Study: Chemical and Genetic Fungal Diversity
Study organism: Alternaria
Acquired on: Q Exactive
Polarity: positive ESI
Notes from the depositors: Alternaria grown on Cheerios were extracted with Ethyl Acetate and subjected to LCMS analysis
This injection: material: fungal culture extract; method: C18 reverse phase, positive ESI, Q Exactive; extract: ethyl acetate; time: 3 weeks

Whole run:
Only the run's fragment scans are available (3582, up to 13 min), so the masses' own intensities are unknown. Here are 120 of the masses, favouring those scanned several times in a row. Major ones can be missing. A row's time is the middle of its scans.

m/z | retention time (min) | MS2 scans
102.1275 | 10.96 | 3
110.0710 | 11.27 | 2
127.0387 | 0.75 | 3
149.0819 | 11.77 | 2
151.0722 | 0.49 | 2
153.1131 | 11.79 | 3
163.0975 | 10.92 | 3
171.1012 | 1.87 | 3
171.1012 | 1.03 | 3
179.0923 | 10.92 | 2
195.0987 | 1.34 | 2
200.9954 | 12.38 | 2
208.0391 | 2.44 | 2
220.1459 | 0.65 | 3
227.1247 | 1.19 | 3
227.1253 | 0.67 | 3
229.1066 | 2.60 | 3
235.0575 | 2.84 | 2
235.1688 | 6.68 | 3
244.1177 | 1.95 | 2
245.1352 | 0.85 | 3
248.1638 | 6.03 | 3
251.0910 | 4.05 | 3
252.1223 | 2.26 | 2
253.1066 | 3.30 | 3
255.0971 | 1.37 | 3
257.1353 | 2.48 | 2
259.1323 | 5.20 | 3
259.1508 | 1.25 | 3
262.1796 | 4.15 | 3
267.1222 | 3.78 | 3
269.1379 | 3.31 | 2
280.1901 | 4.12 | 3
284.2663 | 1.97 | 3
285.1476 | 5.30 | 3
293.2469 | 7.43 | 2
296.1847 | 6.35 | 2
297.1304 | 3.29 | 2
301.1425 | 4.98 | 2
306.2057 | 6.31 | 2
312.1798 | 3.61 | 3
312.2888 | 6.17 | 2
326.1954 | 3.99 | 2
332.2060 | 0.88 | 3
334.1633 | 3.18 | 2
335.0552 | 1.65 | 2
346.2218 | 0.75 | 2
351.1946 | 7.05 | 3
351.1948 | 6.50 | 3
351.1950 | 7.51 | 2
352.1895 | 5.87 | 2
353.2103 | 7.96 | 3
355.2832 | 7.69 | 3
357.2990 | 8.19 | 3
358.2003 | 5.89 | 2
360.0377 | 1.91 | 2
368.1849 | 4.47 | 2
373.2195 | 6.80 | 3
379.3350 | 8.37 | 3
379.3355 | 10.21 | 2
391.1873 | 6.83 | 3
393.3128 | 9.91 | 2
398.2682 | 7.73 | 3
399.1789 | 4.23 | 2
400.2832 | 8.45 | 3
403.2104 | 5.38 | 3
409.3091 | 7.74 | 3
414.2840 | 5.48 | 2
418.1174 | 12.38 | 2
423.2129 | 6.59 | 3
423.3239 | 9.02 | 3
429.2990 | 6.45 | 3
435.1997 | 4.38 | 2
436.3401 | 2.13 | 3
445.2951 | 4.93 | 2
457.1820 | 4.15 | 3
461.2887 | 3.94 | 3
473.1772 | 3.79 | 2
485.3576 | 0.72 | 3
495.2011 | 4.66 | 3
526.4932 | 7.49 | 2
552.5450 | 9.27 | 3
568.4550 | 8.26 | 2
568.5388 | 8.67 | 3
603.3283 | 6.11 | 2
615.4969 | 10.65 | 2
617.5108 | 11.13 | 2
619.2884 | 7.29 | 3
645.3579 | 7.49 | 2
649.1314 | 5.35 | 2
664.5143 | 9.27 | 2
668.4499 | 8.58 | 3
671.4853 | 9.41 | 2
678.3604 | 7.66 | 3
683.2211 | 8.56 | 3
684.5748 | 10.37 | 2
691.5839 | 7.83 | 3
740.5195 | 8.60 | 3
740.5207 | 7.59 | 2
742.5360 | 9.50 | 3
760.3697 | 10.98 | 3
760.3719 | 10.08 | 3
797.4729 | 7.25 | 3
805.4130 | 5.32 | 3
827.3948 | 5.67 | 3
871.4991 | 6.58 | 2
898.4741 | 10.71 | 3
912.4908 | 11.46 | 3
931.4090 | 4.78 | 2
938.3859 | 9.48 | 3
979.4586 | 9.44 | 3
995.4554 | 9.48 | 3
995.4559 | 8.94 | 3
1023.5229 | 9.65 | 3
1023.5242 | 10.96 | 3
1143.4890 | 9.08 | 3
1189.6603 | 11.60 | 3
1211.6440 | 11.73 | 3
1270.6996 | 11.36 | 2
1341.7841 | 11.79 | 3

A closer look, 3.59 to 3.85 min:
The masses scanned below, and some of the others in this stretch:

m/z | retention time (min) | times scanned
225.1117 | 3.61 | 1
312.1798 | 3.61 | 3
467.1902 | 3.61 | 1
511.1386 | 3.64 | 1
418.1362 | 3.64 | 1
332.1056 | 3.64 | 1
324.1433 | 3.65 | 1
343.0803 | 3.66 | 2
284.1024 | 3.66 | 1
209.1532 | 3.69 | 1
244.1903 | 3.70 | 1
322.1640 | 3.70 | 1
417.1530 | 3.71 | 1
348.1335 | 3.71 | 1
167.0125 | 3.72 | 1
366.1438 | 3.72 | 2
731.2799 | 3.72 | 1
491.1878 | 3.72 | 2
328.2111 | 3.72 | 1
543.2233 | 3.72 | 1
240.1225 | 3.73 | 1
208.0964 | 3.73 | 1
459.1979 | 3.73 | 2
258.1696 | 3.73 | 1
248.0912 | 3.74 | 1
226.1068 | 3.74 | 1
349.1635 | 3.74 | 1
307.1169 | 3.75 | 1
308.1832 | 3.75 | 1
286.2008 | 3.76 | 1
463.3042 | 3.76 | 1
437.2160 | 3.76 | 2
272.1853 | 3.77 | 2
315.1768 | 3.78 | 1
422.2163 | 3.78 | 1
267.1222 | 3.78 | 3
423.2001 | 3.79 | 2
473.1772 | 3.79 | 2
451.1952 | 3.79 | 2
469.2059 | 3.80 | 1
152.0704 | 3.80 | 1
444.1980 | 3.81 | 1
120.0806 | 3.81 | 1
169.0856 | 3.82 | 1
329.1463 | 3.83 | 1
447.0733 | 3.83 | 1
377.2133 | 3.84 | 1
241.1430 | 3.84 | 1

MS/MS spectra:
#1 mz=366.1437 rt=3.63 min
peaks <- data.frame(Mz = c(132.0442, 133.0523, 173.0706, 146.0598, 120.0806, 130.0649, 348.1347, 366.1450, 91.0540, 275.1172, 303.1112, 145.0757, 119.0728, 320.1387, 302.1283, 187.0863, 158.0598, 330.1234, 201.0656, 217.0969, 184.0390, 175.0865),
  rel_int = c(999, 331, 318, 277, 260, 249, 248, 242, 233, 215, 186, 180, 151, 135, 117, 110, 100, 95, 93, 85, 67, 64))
C20H20N3O4+; most likely C20H19N3O4 as [M+H]+. No structure assigned. Estimated probability 0.99. Class: Carboxylic acids and derivatives.
Structure candidates for C20H19N3O4 [M+H]+, most likely first: Raistrickindole A, O=C1C(Cc2ccccc2)N=C(O)C2CC3(O)c4ccccc4NC3ON12 29%; 2R, 3R-dioxeto-Cyclo-(L-Trp-Phe), O=C1NC(CC23OOC2Nc2ccccc23)C(=O)NC1Cc1ccccc1 9%; not listed 62%

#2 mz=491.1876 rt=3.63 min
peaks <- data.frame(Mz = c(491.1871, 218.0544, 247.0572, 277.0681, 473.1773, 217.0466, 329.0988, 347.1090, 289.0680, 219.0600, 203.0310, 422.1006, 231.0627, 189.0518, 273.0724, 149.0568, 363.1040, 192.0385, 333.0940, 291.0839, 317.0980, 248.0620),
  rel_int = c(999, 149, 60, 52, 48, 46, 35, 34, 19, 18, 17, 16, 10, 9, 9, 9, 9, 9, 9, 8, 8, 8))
C23H32NaO10+; most likely C23H32O10 as [M+Na]+. No structure assigned. Estimated probability 0.99.
Structure candidates for C23H32O10 [M+Na]+, most likely first: COc1cc(=O)oc(C=CC(O)C(O)C2OC2C2(C)OC3(C)C(C)OC(C)(C3O)C2O)c1C (in silico) 11%; not listed 89%

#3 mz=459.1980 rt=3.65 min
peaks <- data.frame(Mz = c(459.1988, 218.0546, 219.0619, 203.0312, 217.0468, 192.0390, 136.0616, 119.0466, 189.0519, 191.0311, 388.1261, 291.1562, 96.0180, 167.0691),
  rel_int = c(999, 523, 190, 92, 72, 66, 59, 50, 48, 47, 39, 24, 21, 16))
C23H32NaO8+; most likely C23H32O8 as [M+Na]+. No structure assigned. Estimated probability 0.99.

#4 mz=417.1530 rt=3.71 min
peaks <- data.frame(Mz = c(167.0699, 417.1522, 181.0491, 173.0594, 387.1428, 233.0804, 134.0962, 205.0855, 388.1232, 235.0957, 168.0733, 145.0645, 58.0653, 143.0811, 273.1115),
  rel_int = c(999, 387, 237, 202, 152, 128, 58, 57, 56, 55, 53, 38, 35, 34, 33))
Composition C22H25O8+; not identified further. Estimated probability 0.99. Class: Furanoid lignans.
Structure candidates for C22H26O9 [M+H-H2O]+, most likely first: Ciwujiatone, COc1cc(C(=O)C2COC(c3cc(OC)c(O)c(OC)c3)C2CO)cc(OC)c1O 34%; not listed 66%

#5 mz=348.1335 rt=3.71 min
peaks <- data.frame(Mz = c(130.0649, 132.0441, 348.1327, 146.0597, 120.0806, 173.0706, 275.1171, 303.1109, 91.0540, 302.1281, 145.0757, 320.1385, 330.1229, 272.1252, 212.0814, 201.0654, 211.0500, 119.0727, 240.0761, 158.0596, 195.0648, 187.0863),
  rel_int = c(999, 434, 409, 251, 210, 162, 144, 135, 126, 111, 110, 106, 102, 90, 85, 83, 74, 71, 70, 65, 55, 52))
Appears at about the same time as scan 1, and the two masses fit one molecule, C20H19N3O4, as [M+H]+ there and [M+H-H2O]+ here. So this ion is probably C20H18N3O3+.

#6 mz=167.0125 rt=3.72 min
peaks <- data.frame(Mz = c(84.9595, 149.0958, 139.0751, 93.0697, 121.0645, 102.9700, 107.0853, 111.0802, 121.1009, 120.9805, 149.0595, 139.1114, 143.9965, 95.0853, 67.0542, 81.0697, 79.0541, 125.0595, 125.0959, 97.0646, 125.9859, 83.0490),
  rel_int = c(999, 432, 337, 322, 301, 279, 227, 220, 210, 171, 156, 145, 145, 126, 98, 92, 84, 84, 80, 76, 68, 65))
Reads as inorganic or metal-containing ion. A better scan would help confirm this. Estimated probability 0.78.

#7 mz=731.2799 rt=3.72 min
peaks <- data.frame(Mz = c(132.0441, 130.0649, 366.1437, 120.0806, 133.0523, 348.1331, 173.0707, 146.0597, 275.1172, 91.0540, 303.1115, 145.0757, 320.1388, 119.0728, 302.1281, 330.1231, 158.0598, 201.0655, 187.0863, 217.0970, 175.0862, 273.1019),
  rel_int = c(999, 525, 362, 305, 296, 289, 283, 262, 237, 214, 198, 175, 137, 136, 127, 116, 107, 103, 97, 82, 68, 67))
Appears at about the same time as scan 1, and the two masses fit one molecule, C20H19N3O4, as [M+H]+ there and [2M+H]+ here. Going by this scan only: By mass alone: 145.0757 C9H9N2+, 130.0649 C9H8N+, 120.0806 C8H10N+, 91.0540 C7H7+. Often a marker: 130.0649 (indole methylene), 120.0806 (phenylalanine immonium), 91.0540 (benzyl or tropylium); isomers are possible. Formula: undetermined. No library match.

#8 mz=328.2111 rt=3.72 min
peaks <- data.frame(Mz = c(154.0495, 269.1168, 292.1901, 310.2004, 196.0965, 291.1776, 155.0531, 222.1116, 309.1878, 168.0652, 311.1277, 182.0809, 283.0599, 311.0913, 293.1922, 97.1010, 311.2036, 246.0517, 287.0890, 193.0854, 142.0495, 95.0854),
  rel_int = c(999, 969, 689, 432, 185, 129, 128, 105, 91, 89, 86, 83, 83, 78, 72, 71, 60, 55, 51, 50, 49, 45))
Composition C17H30NO5+; not identified further. Estimated probability 0.98.

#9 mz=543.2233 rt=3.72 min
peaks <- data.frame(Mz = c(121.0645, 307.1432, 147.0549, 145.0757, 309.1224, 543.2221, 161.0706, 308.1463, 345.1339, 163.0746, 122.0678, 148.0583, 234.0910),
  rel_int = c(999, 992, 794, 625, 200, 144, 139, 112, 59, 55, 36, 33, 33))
C30H31N4O6+; most likely C30H30N4O6 as [M+H]+. No structure assigned. Estimated probability 0.84.

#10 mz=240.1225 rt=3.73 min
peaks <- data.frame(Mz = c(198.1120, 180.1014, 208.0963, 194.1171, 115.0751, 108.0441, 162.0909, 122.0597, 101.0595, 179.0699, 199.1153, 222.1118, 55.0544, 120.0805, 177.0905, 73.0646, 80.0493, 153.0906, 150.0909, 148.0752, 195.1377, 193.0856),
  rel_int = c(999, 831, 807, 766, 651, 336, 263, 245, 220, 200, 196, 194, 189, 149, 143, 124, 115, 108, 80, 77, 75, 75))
C12H18NO4+; most likely C12H17NO4 as [M+H]+. No structure assigned. Estimated probability 0.95.

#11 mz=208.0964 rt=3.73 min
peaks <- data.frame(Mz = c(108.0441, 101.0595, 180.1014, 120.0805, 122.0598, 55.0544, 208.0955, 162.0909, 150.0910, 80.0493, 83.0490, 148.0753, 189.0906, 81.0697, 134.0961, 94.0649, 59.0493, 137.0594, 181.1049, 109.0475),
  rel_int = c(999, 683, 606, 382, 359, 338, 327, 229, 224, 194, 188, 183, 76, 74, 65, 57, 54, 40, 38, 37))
Composition C11H14NO3+; not identified further. Estimated probability 0.99.

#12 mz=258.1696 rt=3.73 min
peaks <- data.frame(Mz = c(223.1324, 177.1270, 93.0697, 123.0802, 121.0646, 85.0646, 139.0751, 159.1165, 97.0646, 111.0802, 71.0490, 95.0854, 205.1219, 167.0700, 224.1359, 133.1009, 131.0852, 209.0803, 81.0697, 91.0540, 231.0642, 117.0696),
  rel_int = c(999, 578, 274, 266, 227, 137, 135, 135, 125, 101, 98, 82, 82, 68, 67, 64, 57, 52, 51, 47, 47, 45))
C13H24NO4+; most likely C13H20O4 as [M+NH4]+. No structure assigned. Estimated probability 0.96.

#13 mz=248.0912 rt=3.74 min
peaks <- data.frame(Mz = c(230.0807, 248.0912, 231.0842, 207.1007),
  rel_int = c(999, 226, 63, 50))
Mass differences fit H2O to 230.0807. Tentative composition C13H14NO4+. Estimated probability 0.74.

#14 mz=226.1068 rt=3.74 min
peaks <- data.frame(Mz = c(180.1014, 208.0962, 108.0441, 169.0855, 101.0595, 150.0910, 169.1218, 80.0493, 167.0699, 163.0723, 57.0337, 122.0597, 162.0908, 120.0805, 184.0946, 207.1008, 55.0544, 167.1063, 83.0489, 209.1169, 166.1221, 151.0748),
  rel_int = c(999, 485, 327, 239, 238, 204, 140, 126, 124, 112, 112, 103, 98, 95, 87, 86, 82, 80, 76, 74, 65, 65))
C11H16NO4+; most likely C11H15NO4 as [M+H]+. No structure assigned. Estimated probability 0.95.
Structure candidates for C11H15NO4 [M+H]+, most likely first: 5-[2-formyl-5-(hydroxymethyl)pyrrol-1-yl]pentanoic acid, O=Cc1ccc(CO)n1CCCCC(=O)O (in silico) 11%; not listed 89%

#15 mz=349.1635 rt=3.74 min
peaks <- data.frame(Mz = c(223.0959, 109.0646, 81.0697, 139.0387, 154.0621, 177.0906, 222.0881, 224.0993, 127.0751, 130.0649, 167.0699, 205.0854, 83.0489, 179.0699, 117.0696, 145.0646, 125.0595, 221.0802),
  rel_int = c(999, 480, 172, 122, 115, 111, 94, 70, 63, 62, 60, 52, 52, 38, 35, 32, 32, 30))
C19H25O6+; most likely C19H24O6 as [M+H]+. No structure assigned. Estimated probability 0.90.

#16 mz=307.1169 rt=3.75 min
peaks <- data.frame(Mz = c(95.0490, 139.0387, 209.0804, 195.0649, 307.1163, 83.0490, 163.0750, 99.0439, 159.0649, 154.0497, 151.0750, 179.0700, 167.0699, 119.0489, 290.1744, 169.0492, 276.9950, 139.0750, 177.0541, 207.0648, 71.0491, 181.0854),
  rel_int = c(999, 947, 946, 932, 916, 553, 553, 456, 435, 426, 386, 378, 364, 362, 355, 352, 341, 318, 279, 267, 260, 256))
Composition C16H19O6+; not identified further. Estimated probability 0.99.

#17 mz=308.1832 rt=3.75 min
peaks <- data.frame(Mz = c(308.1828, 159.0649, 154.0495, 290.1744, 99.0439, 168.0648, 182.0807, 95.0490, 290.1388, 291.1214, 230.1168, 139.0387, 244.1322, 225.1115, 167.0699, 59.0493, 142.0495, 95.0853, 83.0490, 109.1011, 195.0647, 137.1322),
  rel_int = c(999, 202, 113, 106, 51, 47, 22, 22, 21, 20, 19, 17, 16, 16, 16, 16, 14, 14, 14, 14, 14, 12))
Composition C15H27NNaO4+; not identified further. This ion alone may not settle the call. Estimated probability 0.96.

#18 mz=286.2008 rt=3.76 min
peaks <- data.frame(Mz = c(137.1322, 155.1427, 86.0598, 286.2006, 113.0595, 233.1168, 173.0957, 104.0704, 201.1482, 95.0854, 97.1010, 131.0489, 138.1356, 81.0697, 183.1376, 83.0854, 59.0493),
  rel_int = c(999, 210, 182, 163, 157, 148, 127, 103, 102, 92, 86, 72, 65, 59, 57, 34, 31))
Composition C15H28NO4+; not identified further. Estimated probability 1.00.

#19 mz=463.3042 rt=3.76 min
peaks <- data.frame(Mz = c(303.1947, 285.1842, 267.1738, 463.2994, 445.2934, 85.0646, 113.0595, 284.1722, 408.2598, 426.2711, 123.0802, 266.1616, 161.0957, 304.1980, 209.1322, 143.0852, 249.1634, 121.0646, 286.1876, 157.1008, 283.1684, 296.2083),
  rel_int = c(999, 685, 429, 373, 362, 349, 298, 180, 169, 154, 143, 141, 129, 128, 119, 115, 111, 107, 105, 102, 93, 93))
Mass differences fit H2O to 445.2934. C27H43O6+; most likely C27H42O6 as [M+H]+. No structure assigned. Estimated probability 0.78.

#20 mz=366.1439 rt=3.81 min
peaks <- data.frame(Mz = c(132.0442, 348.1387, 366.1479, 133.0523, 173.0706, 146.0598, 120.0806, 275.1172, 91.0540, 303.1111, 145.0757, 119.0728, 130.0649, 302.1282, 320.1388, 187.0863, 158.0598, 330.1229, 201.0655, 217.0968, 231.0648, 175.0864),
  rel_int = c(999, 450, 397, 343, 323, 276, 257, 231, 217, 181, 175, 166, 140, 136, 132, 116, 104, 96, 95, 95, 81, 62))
C20H20N3O4+; most likely C20H19N3O4 as [M+H]+. No structure assigned. Estimated probability 0.99. Class: Carboxylic acids and derivatives.
Structure candidates for C20H19N3O4 [M+H]+, most likely first: Raistrickindole A, O=C1C(Cc2ccccc2)N=C(O)C2CC3(O)c4ccccc4NC3ON12 29%; 2R, 3R-dioxeto-Cyclo-(L-Trp-Phe), O=C1NC(CC23OOC2Nc2ccccc23)C(=O)NC1Cc1ccccc1 9%; not listed 62%

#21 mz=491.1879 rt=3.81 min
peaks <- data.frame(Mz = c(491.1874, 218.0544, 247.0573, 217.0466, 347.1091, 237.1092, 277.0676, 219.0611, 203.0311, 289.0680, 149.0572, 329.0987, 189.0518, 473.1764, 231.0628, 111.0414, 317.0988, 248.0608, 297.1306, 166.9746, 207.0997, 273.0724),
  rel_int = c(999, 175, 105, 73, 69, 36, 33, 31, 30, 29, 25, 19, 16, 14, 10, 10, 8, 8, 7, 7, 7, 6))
C23H32NaO10+; most likely C23H32O10 as [M+Na]+. No structure assigned. Estimated probability 0.98.
Structure candidates for C23H32O10 [M+Na]+, most likely first: COc1cc(=O)oc(C=CC(O)C(O)C2OC2C2(C)OC3(C)C(C)OC(C)(C3O)C2O)c1C (in silico) 11%; not listed 89%

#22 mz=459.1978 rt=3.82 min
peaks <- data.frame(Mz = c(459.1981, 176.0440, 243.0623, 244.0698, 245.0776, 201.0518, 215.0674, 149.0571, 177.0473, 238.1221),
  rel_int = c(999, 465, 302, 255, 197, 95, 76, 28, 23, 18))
C23H32NaO8+; most likely C23H32O8 as [M+Na]+. No structure assigned. Estimated probability 0.97.
Structure candidates for C23H32O8 [M+Na]+, most likely first: 10,11-dihydroxy-citreoviridin, COc1cc(=O)oc(C=CC=CC(O)C(O)C(C)=CC2(C)OC(C)C(C)(O)C2O)c1C 48%; CCC1OC2(C)C(O)C(CC(O)C=CC=Cc3oc(=O)cc(OC)c3C)OC1(C)C2O 10%; not listed 42%

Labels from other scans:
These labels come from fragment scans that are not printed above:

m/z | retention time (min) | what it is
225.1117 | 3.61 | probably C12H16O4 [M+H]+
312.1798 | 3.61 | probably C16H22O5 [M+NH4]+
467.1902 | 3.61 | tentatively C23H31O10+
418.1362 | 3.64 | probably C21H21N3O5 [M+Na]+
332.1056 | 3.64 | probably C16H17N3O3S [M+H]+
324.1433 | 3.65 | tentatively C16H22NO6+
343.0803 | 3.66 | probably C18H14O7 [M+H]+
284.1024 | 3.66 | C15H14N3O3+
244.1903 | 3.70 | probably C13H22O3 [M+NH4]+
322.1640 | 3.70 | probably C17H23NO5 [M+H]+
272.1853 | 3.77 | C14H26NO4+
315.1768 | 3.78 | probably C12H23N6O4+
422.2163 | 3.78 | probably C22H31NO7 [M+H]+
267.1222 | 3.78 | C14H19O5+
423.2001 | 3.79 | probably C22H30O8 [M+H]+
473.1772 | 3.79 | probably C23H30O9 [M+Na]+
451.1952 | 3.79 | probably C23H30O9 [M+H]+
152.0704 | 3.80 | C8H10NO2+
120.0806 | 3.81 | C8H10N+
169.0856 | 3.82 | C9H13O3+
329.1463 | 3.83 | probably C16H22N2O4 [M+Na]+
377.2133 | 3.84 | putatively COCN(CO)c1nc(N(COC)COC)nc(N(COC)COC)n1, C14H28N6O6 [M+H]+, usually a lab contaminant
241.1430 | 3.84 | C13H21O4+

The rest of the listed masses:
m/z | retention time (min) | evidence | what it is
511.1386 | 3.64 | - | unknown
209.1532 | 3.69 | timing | probably [M+H-H2O]+ of the molecule that gives 244.1903 (C13H22O3)
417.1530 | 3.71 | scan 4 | C22H25O8+
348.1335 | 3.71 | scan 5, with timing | probably [M+H-H2O]+ of the molecule that gives 366.1438 (C20H19N3O4)
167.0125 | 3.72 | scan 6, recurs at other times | probably an inorganic or metal-containing ion (perhaps background, or a peak's tail)
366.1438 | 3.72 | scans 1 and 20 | probably C20H19N3O4 [M+H]+
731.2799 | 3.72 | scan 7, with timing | probably [2M+H]+ of the molecule that gives 366.1438 (C20H19N3O4)
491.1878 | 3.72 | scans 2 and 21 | probably C23H32O10 [M+Na]+
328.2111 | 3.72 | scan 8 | C17H30NO5+
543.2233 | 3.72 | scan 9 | probably C30H30N4O6 [M+H]+
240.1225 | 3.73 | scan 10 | probably C12H17NO4 [M+H]+
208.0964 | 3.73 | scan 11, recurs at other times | C11H14NO3+ (perhaps background, or a peak's tail)
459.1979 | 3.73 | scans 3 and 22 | probably C23H32O8 [M+Na]+
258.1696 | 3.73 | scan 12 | probably C13H20O4 [M+NH4]+
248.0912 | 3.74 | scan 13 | tentatively C13H14NO4+
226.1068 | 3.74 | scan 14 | probably C11H15NO4 [M+H]+
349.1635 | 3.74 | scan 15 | probably C19H24O6 [M+H]+
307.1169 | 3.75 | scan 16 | C16H19O6+
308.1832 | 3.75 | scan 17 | probably C15H27NNaO4+
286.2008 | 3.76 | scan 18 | C15H28NO4+
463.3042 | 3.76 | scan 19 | probably C27H42O6 [M+H]+
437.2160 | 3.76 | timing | probably [M+H]+ of the molecule that gives 459.1979 (C23H32O8)
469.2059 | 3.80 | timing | probably [M+H]+ of the molecule that gives 491.1878 (C23H32O10)
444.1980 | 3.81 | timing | probably [M+Na]+ of the molecule that gives 422.2163 (C22H31NO7)
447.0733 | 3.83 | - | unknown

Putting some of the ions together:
- At 3.70 min, 2 masses probably come from one molecule, C13H22O3: 244.1903 [M+NH4]+ and 209.1532 [M+H-H2O]+.
- At 3.72 min, 3 masses probably come from one molecule, C20H19N3O4: 366.1438 [M+H]+, 348.1335 [M+H-H2O]+ and 731.2799 [2M+H]+.
- At 3.72 min, 2 masses probably come from one molecule, C23H32O10: 491.1878 [M+Na]+ and 469.2059 [M+H]+.
- At 3.73 min, 2 masses probably come from one molecule, C23H32O8: 459.1979 [M+Na]+ and 437.2160 [M+H]+.
- At 3.78 min, 2 masses probably come from one molecule, C22H31NO7: 422.2163 [M+H]+ and 444.1980 [M+Na]+.